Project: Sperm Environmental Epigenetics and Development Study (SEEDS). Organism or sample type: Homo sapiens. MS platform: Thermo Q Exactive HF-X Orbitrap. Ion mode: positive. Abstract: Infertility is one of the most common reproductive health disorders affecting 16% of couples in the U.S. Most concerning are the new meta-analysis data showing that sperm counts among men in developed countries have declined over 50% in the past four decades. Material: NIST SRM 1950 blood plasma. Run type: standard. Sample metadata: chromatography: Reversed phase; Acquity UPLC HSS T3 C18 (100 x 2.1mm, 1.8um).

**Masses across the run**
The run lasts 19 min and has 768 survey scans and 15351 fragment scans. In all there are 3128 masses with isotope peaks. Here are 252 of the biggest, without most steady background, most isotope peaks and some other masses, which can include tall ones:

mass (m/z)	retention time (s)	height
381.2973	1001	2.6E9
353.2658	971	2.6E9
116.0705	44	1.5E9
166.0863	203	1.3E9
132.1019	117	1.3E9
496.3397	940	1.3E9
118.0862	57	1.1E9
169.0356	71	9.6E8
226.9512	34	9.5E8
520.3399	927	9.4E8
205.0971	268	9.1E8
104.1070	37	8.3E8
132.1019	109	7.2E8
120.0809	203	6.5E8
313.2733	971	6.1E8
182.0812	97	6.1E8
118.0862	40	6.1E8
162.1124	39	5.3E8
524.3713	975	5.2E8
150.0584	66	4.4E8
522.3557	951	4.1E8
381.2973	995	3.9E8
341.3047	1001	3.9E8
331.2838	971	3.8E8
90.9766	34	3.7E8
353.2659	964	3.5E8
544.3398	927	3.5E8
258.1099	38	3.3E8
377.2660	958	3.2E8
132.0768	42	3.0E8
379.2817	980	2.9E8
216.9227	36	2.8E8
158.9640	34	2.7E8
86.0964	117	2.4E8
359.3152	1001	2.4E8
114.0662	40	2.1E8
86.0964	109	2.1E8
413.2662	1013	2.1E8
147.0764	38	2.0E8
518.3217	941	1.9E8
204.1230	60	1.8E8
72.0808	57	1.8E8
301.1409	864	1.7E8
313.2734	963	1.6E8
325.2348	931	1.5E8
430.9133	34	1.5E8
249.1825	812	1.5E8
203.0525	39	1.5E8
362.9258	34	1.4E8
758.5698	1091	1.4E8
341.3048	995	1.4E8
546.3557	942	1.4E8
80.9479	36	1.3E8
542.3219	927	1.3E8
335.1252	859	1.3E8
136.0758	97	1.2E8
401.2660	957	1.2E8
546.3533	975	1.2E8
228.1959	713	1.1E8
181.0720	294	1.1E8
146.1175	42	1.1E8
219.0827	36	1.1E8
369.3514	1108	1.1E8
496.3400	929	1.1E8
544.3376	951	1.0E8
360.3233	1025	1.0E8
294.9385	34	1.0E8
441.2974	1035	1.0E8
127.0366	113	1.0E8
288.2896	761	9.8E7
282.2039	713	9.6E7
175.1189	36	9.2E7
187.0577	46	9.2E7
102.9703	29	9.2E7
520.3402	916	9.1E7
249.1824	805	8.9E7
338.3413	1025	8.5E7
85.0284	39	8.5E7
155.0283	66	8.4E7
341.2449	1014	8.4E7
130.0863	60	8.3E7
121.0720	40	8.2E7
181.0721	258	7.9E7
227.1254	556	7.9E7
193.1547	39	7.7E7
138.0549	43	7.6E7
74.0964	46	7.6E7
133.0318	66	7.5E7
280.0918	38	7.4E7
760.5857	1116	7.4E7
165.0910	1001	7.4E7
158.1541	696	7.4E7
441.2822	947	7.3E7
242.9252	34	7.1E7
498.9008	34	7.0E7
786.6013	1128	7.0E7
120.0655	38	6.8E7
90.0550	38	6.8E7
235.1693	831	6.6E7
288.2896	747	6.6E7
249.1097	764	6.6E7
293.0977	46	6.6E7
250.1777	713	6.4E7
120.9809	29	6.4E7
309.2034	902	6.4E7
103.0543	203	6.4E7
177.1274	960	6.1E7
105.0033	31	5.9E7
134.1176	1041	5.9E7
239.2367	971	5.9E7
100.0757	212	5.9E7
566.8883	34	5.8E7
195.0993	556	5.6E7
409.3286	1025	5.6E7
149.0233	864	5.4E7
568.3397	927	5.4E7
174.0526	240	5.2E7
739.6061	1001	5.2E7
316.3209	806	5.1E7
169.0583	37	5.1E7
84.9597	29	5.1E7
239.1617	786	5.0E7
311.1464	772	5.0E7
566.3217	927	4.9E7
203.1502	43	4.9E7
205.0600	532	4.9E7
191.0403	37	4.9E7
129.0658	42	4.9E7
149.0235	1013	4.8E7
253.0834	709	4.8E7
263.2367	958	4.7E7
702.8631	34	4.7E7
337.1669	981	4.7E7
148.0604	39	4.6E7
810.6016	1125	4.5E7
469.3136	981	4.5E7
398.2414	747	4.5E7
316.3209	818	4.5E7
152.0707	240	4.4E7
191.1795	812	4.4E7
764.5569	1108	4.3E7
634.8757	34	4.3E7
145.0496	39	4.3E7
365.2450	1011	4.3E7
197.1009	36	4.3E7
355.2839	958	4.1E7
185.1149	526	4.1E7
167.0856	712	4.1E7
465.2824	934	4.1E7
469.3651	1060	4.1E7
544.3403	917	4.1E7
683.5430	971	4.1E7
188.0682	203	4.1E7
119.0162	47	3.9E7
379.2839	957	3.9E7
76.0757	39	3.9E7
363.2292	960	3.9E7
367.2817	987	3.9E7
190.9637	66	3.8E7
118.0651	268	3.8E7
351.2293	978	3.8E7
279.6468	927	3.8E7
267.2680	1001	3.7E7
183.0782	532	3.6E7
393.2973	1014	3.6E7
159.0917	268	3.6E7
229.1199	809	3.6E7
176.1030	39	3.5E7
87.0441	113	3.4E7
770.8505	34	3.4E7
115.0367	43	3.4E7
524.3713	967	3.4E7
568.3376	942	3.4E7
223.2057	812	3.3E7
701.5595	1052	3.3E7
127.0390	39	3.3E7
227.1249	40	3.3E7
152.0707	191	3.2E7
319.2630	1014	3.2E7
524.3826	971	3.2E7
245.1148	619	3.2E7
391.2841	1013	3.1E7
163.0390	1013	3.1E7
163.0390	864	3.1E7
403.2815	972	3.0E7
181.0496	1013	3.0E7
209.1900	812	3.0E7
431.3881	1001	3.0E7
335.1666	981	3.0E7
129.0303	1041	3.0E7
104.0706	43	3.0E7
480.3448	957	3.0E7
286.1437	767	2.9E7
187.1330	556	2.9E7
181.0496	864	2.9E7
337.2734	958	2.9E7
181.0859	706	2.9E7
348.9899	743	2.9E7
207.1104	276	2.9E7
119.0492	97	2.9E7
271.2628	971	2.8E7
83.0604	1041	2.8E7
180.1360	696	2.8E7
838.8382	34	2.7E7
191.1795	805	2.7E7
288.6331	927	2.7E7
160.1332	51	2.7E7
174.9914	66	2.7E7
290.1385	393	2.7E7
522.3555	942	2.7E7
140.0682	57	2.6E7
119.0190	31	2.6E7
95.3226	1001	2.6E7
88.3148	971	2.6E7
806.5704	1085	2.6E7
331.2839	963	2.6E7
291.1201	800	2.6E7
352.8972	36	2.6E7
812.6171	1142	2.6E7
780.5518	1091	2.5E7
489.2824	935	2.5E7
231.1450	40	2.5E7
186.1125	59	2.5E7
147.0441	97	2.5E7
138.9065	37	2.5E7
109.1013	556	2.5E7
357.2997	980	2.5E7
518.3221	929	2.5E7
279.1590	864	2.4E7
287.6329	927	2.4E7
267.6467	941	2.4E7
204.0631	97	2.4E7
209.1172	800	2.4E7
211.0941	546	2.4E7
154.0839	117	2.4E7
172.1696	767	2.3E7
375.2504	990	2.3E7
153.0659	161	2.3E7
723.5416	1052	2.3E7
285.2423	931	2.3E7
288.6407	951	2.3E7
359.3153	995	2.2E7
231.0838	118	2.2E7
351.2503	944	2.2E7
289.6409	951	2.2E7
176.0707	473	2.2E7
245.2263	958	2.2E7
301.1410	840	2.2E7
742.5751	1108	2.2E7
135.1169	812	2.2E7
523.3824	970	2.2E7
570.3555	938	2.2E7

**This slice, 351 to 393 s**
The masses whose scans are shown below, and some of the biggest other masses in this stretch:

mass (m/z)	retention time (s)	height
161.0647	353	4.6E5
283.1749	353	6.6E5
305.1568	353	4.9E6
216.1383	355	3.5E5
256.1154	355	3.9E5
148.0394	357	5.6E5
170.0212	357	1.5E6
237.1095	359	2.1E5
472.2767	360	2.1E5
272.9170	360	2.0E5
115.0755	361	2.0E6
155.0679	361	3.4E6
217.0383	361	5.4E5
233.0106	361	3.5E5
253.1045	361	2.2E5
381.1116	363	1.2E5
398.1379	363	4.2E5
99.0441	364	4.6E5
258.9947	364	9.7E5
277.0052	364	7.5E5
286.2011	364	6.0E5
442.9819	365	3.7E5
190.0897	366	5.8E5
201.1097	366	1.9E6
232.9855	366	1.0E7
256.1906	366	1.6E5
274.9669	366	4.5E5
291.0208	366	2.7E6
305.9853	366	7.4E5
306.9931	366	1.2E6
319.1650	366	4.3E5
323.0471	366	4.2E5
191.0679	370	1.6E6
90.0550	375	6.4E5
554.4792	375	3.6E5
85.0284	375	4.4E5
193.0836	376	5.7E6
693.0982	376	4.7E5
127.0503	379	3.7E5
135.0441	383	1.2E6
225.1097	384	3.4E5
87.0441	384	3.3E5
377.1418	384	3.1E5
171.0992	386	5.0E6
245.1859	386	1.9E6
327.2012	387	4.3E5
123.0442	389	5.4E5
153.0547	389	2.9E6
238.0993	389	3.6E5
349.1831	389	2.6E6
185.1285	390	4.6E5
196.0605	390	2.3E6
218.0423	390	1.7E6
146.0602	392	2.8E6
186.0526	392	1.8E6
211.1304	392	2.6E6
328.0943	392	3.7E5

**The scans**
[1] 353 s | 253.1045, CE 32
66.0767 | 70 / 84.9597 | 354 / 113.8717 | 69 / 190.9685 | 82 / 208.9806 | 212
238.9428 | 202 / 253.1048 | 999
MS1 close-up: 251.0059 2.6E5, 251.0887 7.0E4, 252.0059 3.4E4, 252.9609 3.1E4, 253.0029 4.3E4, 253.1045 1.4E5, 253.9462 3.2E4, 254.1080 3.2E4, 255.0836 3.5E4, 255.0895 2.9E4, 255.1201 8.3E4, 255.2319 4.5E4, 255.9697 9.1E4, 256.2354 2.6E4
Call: Reads as inorganic or metal-containing ion. Estimated probability 0.80.

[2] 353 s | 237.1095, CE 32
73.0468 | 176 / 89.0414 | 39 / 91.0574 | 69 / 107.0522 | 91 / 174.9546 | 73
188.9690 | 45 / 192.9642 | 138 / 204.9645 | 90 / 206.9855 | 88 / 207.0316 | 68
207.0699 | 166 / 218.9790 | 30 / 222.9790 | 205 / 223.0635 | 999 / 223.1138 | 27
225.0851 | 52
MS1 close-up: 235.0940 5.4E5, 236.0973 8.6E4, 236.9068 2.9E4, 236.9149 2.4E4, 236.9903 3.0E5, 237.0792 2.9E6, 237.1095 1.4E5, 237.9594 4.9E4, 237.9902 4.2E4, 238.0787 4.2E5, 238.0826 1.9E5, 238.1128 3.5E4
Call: Reads as siloxane background ion. Estimated probability 0.95. The spectrum may be mixed.

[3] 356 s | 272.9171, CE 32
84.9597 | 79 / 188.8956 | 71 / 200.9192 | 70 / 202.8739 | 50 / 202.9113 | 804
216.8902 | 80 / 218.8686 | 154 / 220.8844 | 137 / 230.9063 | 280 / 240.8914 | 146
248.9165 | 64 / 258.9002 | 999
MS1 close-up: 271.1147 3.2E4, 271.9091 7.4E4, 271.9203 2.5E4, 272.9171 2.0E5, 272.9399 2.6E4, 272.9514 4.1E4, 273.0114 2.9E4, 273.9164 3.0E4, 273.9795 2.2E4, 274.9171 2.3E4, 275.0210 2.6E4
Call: Reads as inorganic or metal-containing ion. Estimated probability 0.80.

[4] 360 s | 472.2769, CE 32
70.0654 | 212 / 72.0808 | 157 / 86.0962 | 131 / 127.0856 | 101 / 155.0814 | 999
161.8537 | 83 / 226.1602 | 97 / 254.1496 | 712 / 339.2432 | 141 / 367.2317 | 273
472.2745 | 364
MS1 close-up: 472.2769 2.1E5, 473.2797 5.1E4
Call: Ion C21H38N5O7+, likely [M+H]+ of C21H37N5O7; structure open. Estimated probability 0.99. Class: Polypeptides.
Peaks: 70.0654 C4H8N+ | 72.0808 C4H10N+ | 86.0962 C5H12N+ | 155.0814 C7H11N2O2+ | 254.1496 C12H20N3O3+ | 472.2745 C21H38N5O7+ precursor
Structure candidates for C21H37N5O7 [M+H]+, most likely first: CCC(C)C(NC(=O)C(NC(=O)CNC(=O)C1CCCN1)C(C)C)C(=O)NC(CO)C(=O)O (in silico) 10% | CC(C)CC(NC(=O)C(NC(=O)CNC(=O)C1CCCN1)C(C)C)C(=O)NC(CO)C(=O)O (in silico) 4% | something else 86%

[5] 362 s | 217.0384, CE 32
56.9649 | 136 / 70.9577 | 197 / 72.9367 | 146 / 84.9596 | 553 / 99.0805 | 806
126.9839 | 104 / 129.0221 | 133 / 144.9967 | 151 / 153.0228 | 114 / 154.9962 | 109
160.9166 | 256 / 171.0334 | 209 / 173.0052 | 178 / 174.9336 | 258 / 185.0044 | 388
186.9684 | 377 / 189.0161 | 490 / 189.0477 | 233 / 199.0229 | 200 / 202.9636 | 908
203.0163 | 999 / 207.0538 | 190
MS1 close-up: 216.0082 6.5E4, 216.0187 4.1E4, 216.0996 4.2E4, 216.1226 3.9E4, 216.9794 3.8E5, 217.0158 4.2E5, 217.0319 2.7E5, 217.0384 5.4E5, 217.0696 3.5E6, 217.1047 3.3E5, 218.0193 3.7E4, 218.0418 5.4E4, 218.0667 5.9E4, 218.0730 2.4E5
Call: Unassigned. The spectrum may be mixed.

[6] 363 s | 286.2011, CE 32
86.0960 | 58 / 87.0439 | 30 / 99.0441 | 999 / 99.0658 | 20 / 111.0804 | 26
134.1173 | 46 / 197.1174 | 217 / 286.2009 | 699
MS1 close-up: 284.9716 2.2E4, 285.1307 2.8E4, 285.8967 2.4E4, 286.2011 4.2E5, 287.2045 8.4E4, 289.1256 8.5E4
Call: The ion is C15H28NO4+. Estimated probability 0.95.
Peaks: 86.0960 C5H12N+ | 99.0441 C5H7O2+ loss of C10H21NO2 | 134.1173 C6H16NO2+ loss of C9H12O2 | 197.1174 C11H17O3+ loss of C4H11NO | 286.2009 C15H28NO4+ precursor

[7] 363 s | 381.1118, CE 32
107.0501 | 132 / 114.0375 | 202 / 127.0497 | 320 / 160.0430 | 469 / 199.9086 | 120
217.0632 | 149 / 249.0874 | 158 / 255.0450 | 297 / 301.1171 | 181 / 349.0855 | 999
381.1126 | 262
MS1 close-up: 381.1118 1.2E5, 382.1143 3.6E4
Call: Ion C17H21N2O6S+, likely [M+H]+ of C17H20N2O6S; structure open. Estimated probability 0.92. Class: Peptidomimetics. A better scan would help confirm this.
Peaks: 107.0501 C7H7O+ | 114.0375 C5H8NS+ | 127.0497 C5H7N2O2+ | 160.0430 C6H10NO2S+ | 249.0874 C12H13N2O4+ loss of C5H8O2S | 349.0855 C16H17N2O5S+ loss of CH4O | 381.1126 C17H21N2O6S+ precursor
Structure candidates for C17H20N2O6S [M+H]+, most likely first: COC1(NC(=O)COc2ccccc2)C(=O)N2C(C(=O)O)C(C)(C)SC21 12% | something else 88%

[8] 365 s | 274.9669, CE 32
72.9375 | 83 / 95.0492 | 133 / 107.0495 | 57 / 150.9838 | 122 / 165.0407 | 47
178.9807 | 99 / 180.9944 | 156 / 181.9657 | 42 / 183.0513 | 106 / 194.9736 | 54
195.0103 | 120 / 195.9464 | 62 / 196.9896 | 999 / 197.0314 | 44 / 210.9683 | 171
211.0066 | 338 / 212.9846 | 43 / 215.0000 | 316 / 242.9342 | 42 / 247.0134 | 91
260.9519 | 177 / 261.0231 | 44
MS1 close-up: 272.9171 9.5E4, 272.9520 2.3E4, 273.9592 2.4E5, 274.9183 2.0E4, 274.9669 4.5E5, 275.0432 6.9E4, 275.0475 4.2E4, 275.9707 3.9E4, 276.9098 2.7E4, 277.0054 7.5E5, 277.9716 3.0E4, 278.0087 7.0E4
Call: Mass differences fit SO3 to 195.0103.

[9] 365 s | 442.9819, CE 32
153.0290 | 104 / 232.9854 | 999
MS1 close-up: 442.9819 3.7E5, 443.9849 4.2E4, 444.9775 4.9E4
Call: Reads as inorganic or metal-containing ion. A better scan would help confirm this. Estimated probability 0.78.

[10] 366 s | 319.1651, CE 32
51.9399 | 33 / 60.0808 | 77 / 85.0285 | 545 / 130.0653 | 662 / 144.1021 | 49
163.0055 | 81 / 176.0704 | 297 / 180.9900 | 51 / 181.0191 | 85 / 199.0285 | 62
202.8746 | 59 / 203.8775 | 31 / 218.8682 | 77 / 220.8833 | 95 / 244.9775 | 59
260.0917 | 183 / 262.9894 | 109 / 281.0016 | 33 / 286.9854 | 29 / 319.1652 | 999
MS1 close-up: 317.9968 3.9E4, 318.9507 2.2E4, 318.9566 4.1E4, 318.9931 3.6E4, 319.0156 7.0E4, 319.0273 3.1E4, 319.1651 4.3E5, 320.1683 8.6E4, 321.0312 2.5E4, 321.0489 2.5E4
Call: [M+H]+ of C17H22N2O4; best candidate, uncertain: C[N+](C)(C)CC(CC(=O)[O-])OC(=O)Cc1c[nH]c2ccccc12. Estimated probability 0.61.
Peaks: 60.0808 C3H10N+ | 85.0285 C4H5O2+ | 130.0653 C9H8N+ loss of C8H15NO4 | 144.1021 C7H14NO2+ loss of C10H9NO2 | 176.0704 C10H10NO2+ loss of C7H13NO2 | 260.0917 C14H14NO4+ loss of C3H9N | 319.1652 C17H23N2O4+ precursor
Structure candidates for C17H22N2O4 [M+H]+, most likely first: C[N+](C)(C)CC(CC(=O)[O-])OC(=O)Cc1c[nH]c2ccccc12 61% | something else 39%

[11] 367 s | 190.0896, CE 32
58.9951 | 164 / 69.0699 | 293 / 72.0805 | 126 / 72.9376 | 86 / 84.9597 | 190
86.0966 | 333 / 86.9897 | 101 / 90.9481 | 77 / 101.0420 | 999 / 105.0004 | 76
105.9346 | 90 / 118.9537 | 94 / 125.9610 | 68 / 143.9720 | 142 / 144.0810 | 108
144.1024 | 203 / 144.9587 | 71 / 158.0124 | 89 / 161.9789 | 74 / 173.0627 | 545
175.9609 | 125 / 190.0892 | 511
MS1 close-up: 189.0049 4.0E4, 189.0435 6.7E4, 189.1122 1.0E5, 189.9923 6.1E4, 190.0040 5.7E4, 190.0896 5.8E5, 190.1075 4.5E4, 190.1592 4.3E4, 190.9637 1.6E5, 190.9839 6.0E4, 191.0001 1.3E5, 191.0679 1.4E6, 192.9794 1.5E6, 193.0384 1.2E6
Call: The ion is C8H16NO2S+. Estimated probability 0.93.
Peaks: 58.9951 C2H3S+ loss of C6H13NO2 | 69.0699 C5H9+ loss of C3H7NO2S | 72.0805 C4H10N+ loss of C4H6O2S | 86.0966 C5H12N+ loss of C3H4O2S | 86.9897 C3H3OS+ loss of C5H13NO | 101.0420 C5H9S+ loss of C3H7NO2 | 105.0004 C3H5O2S+ loss of C5H11N | 144.1024 C7H14NO2+ loss of CH2S | 173.0627 C8H13O2S+ loss of NH3 | 190.0892 C8H16NO2S+ precursor

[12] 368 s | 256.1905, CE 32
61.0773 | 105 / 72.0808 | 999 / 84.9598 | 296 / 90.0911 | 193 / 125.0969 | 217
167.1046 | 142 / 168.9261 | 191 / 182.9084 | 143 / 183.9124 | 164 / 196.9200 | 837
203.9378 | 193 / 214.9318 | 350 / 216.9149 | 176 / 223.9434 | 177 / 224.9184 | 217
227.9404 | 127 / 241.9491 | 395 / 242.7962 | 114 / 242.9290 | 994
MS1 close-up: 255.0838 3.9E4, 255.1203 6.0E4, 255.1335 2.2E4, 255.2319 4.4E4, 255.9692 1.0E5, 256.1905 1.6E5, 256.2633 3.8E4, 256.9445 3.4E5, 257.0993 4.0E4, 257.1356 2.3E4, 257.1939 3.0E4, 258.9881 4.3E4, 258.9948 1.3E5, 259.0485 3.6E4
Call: Low-mass fragments fit 90.0911 C4H12NO+, 72.0808 C4H10N+.

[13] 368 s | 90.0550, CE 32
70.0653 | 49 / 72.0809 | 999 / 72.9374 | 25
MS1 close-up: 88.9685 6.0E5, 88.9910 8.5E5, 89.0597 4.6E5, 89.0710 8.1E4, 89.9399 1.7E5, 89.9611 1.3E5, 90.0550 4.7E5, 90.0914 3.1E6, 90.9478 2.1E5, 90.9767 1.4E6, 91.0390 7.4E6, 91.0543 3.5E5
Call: Ion formula probably C3H8NO2+. Much of the strong signal is not assigned to this ion. The spectrum may be mixed.

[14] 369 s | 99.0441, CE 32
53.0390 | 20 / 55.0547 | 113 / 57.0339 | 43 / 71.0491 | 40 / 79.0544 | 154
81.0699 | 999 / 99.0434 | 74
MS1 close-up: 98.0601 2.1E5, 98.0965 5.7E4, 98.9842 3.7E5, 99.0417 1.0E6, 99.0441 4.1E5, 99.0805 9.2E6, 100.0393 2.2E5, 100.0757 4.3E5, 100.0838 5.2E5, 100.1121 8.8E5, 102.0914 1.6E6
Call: Ion formula probably C5H7O2+. A better scan would help confirm this. The spectrum may be mixed.

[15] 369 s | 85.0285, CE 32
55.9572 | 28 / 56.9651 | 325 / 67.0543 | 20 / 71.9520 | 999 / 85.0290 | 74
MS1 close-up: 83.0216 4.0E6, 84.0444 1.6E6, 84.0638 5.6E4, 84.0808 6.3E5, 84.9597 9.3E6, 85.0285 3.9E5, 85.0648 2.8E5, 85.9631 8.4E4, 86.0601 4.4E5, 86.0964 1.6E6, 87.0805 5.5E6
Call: The ion is C4H5O2+. Another ion of the same compound would help confirm this. The spectrum may be mixed.

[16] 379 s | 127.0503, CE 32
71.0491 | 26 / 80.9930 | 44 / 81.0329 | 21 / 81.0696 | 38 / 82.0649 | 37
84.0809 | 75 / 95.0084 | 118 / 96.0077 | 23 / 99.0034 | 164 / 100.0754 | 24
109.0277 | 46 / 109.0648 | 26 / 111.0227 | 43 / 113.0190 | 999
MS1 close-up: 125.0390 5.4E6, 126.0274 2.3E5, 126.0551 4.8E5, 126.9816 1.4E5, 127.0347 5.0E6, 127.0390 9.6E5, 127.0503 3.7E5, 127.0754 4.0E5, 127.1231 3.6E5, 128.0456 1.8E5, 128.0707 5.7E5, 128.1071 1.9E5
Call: Ion formula probably C5H7N2O2+. This spectrum alone may not be enough to confirm it. Much of the strong signal is not assigned to this ion. The spectrum may be mixed.

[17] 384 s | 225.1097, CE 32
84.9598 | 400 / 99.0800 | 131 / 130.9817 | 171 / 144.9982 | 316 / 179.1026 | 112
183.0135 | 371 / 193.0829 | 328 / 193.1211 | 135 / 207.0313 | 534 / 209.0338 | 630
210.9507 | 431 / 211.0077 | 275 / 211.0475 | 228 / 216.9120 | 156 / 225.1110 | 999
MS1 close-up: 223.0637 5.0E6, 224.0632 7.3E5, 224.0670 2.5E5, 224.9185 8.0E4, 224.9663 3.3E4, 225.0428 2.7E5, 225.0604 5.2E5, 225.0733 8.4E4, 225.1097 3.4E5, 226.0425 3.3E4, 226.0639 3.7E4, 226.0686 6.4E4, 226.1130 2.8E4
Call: Ion formula probably C10H18NaO4+. This spectrum alone may not be enough to confirm it. The spectrum may be mixed.

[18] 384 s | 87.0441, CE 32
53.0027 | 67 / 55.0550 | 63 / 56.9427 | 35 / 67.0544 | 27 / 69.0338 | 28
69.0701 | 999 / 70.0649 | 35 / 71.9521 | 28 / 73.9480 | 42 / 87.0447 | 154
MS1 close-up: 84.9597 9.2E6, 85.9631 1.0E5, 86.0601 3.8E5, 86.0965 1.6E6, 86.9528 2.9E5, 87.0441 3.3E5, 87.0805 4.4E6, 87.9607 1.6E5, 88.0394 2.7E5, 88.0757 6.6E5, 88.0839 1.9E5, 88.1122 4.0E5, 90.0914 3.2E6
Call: The ion is C4H7O2+. Possibly formed in the source. Much of the strong signal is not assigned to this ion. The spectrum may be mixed.

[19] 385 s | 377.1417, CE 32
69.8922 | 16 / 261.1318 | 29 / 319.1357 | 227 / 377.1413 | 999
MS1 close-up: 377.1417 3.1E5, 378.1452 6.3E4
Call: Ion formula probably C14H26NaO10+. Estimated probability 0.60.
Peaks: 261.1318 C10H22NaO6+ loss of C4H4O4 | 319.1357 C12H24NaO8+ loss of C2H2O2 | 377.1413 C14H26NaO10+ precursor

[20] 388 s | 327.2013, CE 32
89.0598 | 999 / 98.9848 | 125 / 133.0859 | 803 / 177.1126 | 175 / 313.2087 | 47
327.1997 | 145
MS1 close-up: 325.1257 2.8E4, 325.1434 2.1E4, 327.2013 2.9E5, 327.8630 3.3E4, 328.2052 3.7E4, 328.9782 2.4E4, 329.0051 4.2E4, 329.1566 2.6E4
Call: [M+H]+ of C14H30O8: heptaethylene glycol, OCCOCCOCCOCCOCCOCCOCCO. Estimated probability 0.97. Class: Organooxygen compounds.
Peaks: 89.0598 C4H9O2+ from *CCOCCO | 133.0859 C6H13O3+ from *CCOCCOCCO | 177.1126 C8H17O4+ from *CCOCCOCCOCCO | 327.1997 C14H31O8+ precursor
Structure candidates for C14H30O8 [M+H]+, most likely first: heptaethylene glycol, OCCOCCOCCOCCOCCOCCOCCO 97% | something else 3%

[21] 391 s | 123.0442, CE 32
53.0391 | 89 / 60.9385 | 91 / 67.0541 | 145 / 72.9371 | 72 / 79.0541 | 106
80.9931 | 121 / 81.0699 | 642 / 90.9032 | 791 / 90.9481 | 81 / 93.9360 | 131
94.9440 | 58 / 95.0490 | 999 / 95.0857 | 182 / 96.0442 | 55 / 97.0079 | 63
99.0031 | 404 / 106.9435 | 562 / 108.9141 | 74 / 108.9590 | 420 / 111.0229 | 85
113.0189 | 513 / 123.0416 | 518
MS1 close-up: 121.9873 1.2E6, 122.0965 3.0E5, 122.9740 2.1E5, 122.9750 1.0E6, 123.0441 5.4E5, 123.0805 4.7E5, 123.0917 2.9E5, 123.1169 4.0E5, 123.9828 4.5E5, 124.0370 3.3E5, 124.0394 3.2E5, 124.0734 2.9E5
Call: Ion formula probably C7H7O2+. Possibly formed in the source. The spectrum may be mixed.

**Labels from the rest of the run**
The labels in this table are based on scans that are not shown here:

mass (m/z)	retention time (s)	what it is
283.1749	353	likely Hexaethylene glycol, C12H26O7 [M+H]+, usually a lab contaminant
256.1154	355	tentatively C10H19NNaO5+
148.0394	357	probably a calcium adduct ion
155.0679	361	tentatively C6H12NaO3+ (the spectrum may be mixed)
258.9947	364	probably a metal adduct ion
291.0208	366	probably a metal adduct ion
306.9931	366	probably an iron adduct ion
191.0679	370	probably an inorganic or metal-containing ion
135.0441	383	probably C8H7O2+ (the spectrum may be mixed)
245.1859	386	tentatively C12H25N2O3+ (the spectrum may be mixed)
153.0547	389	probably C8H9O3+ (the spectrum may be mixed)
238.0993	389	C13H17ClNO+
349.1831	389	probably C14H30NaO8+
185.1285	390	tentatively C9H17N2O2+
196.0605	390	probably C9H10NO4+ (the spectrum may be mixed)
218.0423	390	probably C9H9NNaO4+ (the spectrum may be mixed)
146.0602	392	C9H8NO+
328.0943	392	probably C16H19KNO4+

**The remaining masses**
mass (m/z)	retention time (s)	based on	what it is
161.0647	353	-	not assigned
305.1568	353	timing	probably [M+Na]+ of the molecule that gives 283.1749 (likely Hexaethylene glycol), usually a lab contaminant
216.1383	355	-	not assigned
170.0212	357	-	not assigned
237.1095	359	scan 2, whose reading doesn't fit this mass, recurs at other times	not assigned (perhaps background, or a peak's tail)
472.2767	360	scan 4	probably C21H37N5O7 [M+H]+
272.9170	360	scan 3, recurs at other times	probably an inorganic or metal-containing ion (perhaps background, or a peak's tail)
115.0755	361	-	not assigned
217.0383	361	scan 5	not assigned
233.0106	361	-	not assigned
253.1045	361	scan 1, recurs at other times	probably an inorganic or metal-containing ion (perhaps background, or a peak's tail)
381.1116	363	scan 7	probably C17H20N2O6S [M+H]+
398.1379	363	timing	probably [M+NH4]+ of the molecule that gives 381.1116 (C17H20N2O6S)
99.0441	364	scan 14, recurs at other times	tentatively C5H7O2+ (the spectrum may be mixed) (perhaps background, or a peak's tail)
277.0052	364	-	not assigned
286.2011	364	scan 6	C15H28NO4+
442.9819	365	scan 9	probably an inorganic or metal-containing ion
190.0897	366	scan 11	C8H16NO2S+
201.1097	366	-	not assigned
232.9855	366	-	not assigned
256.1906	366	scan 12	not assigned
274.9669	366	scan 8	not assigned
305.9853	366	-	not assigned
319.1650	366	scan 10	tentatively C[N+](C)(C)CC(CC(=O)[O-])OC(=O)Cc1c[nH]c2ccccc12, C17H22N2O4 [M+H]+
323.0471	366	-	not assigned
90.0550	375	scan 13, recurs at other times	tentatively C3H8NO2+ (the spectrum may be mixed) (perhaps background, or a peak's tail)
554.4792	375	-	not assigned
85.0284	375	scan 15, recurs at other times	probably C4H5O2+ (the spectrum may be mixed) (perhaps background, or a peak's tail)
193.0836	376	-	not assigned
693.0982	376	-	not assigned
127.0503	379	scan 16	tentatively C5H7N2O2+ (the spectrum may be mixed)
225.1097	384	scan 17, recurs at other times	tentatively C10H18NaO4+ (the spectrum may be mixed) (perhaps background, or a peak's tail)
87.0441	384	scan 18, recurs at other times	probably C4H7O2+ (the spectrum may be mixed) (perhaps background, or a peak's tail)
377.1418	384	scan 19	tentatively C14H26NaO10+
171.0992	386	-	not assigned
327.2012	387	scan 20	heptaethylene glycol, C14H30O8 [M+H]+, usually a lab contaminant
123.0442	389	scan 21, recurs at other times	tentatively C7H7O2+ (the spectrum may be mixed) (perhaps background, or a peak's tail)
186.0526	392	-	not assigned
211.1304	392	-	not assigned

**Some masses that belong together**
- At 353 s, 2 masses probably come from one molecule, likely Hexaethylene glycol (C12H26O7), usually a lab contaminant: 283.1749 [M+H]+ and 305.1568 [M+Na]+.
- At 363 s, 2 masses probably come from one molecule, C17H20N2O6S: 381.1116 [M+H]+ and 398.1379 [M+NH4]+.